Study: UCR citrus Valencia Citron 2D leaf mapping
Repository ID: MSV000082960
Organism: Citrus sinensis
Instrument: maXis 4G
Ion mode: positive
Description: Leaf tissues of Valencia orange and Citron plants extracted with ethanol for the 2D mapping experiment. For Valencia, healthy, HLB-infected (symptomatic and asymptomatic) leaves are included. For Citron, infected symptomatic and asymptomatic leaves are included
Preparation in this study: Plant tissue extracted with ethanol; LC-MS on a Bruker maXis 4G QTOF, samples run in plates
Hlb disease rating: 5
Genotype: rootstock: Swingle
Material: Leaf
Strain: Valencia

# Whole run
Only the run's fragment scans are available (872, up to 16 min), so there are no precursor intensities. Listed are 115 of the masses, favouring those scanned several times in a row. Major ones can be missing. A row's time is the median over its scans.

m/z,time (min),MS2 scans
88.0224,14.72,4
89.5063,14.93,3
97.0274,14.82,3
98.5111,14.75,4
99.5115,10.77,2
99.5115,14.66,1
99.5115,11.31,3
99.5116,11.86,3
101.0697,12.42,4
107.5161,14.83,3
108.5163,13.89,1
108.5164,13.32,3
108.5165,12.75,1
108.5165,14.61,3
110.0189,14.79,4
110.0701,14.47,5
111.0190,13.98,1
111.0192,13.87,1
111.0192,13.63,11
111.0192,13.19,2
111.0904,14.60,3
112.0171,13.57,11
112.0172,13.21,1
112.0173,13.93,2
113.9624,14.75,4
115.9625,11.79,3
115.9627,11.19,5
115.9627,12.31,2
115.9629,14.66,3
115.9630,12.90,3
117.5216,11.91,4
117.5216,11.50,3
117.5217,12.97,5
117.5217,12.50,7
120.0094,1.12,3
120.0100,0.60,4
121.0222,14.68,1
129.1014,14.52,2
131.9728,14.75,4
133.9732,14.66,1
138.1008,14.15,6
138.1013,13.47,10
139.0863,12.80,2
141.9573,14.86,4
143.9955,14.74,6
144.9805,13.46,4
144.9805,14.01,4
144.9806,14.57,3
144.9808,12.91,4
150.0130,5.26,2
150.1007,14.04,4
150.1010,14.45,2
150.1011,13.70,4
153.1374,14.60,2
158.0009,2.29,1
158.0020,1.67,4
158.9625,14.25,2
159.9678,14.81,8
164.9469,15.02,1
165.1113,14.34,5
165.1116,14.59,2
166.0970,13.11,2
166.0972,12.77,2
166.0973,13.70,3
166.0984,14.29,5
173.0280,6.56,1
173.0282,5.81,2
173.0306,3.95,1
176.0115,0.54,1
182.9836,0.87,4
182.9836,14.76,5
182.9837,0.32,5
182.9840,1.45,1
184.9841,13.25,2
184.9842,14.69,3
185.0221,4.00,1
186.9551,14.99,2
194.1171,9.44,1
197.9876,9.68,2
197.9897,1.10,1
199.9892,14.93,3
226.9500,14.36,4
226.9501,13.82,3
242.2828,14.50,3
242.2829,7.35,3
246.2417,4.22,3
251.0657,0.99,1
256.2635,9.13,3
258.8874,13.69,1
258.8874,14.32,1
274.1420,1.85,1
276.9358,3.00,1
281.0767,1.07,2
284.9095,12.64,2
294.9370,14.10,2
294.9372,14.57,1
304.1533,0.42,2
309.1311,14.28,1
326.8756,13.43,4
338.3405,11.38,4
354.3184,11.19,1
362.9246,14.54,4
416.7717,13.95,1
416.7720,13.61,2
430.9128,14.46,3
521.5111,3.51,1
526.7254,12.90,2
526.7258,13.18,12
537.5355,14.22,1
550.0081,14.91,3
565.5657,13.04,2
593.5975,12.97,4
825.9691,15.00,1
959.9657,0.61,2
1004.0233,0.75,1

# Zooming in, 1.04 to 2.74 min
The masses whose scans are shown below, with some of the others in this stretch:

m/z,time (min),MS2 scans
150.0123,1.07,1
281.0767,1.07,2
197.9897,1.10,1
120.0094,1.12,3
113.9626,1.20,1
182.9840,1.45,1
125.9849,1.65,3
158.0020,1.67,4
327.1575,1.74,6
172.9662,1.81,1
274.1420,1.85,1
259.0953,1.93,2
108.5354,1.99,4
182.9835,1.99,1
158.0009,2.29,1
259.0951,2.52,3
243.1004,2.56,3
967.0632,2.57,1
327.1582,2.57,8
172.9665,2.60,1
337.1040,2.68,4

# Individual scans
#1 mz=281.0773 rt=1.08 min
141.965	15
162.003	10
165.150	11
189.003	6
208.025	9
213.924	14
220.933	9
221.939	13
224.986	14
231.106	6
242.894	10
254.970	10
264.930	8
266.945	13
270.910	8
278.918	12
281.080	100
The ion is C15H14NaO4+. This ion alone may not settle the call.

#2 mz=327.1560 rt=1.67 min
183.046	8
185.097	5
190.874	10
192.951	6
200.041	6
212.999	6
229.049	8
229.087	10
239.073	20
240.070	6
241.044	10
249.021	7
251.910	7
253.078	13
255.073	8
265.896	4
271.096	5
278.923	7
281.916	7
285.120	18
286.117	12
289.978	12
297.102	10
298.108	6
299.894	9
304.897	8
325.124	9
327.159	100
Ion formula probably C20H23O4+. This scan alone may not settle the call.

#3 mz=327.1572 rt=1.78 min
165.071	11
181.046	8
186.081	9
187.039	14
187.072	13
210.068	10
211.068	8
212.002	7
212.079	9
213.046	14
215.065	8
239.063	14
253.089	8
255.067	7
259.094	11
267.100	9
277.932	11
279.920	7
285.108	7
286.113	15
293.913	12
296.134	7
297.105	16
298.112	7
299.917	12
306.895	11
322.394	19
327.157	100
Ion formula probably C20H23O4+. This scan alone may not settle the call.

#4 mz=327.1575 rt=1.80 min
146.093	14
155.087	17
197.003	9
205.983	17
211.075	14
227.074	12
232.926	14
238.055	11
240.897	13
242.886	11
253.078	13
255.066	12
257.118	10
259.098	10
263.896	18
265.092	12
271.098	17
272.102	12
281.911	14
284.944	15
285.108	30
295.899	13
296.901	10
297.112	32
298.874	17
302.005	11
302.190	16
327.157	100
The ion is C20H23O4+. This scan alone may not settle the call. Some main peaks are unassigned, so the spectrum may be mixed.

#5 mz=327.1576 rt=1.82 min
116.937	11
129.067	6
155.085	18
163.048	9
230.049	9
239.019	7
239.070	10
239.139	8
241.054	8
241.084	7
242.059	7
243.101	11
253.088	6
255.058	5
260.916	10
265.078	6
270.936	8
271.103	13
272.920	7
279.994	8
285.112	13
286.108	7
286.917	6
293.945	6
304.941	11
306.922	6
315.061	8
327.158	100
The ion is C20H23O4+. This scan alone may not settle the call.

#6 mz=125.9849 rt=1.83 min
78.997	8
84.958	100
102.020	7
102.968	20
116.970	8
Reads as calcium adduct ion (CaC3H4NO2+).

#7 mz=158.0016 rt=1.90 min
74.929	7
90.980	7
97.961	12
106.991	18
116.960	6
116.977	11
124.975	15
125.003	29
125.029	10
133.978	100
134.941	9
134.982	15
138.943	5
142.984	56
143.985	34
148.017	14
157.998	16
Likely inorganic or metal-containing ion.

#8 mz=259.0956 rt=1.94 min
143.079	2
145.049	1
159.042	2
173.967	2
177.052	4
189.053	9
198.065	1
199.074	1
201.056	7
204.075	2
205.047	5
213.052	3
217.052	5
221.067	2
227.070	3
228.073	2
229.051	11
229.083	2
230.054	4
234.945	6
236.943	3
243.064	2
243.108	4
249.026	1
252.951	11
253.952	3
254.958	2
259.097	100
Ion formula probably C15H15O4+.

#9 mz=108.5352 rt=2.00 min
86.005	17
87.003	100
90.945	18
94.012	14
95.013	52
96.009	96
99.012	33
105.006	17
Unknown.

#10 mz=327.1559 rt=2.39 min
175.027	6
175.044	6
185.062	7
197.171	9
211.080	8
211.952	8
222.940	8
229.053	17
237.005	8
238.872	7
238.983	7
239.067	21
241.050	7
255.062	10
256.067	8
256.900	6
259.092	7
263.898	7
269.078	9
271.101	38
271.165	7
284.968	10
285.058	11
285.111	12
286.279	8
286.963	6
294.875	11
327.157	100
Ion formula probably C20H23O4+. This scan alone may not settle the call.

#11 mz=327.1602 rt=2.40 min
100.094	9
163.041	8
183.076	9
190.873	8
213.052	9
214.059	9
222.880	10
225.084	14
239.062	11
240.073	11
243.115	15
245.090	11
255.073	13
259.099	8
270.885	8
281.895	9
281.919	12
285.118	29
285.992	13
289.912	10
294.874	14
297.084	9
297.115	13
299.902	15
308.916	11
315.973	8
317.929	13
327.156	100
The ion is C20H23O4+. This scan alone may not settle the call. Some main peaks are unassigned, so the spectrum may be mixed.

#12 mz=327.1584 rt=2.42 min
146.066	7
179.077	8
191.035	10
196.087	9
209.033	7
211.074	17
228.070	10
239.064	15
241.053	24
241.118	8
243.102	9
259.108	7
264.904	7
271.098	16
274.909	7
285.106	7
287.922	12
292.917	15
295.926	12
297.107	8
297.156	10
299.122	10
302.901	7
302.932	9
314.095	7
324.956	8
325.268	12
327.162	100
Ion formula probably C20H23O4+.

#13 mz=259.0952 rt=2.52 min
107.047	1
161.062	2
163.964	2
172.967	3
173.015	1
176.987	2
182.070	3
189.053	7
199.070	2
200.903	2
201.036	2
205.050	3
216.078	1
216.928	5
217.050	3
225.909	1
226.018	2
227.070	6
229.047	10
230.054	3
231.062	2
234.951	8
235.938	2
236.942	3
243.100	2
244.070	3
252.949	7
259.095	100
The ion is C15H15O4+. This scan alone may not settle the call.

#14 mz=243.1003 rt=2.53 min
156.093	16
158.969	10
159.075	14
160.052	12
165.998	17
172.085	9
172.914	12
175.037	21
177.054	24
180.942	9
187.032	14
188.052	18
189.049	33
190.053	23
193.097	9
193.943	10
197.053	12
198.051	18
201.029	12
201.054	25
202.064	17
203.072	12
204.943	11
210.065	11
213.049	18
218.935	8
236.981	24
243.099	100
The ion is C15H15O3+. This scan alone may not settle the call. Some main peaks are unassigned, so the spectrum may be mixed.

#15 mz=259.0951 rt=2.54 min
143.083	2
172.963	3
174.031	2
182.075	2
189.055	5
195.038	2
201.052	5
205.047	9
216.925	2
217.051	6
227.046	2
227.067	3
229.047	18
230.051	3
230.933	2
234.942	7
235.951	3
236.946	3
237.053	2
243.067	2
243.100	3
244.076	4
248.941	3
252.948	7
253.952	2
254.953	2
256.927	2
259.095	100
The ion is C15H15O4+. This scan alone may not settle the call.

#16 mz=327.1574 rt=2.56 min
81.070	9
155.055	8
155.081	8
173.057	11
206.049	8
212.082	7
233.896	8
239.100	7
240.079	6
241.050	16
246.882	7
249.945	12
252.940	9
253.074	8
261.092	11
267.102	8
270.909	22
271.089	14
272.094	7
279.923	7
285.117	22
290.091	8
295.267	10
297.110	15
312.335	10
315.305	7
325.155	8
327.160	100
Ion formula probably C20H23O4+. This scan alone may not settle the call.

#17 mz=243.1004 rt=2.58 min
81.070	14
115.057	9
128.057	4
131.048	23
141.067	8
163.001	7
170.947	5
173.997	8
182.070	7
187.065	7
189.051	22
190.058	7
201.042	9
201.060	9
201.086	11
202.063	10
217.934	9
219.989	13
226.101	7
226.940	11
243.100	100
The ion is C15H15O3+. This scan alone may not settle the call.

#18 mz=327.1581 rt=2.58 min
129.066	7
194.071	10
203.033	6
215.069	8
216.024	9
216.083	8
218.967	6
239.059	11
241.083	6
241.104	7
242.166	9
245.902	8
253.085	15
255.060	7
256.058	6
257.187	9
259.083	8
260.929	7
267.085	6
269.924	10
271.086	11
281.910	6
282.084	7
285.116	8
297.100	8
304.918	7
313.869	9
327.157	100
The ion is C20H23O4+. This scan alone may not settle the call.

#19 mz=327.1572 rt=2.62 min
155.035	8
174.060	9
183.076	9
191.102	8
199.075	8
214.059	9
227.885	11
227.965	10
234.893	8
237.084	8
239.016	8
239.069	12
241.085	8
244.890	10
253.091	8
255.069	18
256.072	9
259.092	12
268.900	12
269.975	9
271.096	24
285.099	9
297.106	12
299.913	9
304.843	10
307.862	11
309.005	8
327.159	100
The ion is C20H23O4+. This scan alone may not settle the call.

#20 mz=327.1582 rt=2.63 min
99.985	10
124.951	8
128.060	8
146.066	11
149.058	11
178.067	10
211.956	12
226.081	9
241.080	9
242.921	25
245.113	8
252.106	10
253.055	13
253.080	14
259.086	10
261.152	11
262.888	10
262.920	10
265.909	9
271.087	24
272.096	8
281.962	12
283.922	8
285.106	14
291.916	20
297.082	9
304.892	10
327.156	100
Ion formula probably C20H23O4+. This scan alone may not settle the call. Some main peaks are unassigned, so the spectrum may be mixed.

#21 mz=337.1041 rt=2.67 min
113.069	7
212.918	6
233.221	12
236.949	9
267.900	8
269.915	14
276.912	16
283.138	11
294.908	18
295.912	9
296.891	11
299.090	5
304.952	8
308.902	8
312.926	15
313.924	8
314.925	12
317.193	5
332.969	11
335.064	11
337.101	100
Ion formula probably C18H18NaO5+. This scan alone may not settle the call. Some main peaks are unassigned, so the spectrum may be mixed.

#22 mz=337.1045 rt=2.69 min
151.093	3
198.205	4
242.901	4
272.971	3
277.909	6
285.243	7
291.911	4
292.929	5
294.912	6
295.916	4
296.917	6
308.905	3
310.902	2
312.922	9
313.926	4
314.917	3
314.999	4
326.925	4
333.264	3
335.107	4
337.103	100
Ion formula probably C18H18NaO5+. This scan alone may not settle the call.

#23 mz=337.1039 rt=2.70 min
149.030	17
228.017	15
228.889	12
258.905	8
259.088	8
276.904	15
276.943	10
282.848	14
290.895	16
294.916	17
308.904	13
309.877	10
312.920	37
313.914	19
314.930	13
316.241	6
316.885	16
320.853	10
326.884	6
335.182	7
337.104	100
Ion formula probably C18H18NaO5+. This scan alone may not settle the call. Some main peaks are unassigned, so the spectrum may be mixed.

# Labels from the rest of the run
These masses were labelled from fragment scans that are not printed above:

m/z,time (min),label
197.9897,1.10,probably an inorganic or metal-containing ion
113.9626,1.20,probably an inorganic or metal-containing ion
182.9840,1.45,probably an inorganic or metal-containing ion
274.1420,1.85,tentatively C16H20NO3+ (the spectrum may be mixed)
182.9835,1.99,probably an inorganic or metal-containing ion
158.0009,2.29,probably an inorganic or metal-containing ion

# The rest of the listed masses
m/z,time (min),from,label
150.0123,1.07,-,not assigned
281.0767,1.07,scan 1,probably C15H14NaO4+
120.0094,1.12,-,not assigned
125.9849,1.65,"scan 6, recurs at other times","probably a calcium adduct ion (perhaps background, or a peak's tail)"
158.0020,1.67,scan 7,probably an inorganic or metal-containing ion
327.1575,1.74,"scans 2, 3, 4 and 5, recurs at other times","tentatively C20H23O4+ (perhaps background, or a peak's tail)"
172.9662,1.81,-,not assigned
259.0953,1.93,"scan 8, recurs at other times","tentatively C15H15O4+ (perhaps background, or a peak's tail)"
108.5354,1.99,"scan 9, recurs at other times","not assigned (perhaps background, or a peak's tail)"
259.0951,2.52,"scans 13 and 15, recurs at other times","probably C15H15O4+ (perhaps background, or a peak's tail)"
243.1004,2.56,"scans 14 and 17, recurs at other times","probably C15H15O3+ (the spectrum may be mixed) (perhaps background, or a peak's tail)"
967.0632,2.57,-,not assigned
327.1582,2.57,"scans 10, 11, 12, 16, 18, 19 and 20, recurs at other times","tentatively C20H23O4+ (perhaps background, or a peak's tail)"
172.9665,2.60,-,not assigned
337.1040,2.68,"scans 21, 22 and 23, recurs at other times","tentatively C18H18NaO5+ (the spectrum may be mixed) (perhaps background, or a peak's tail)"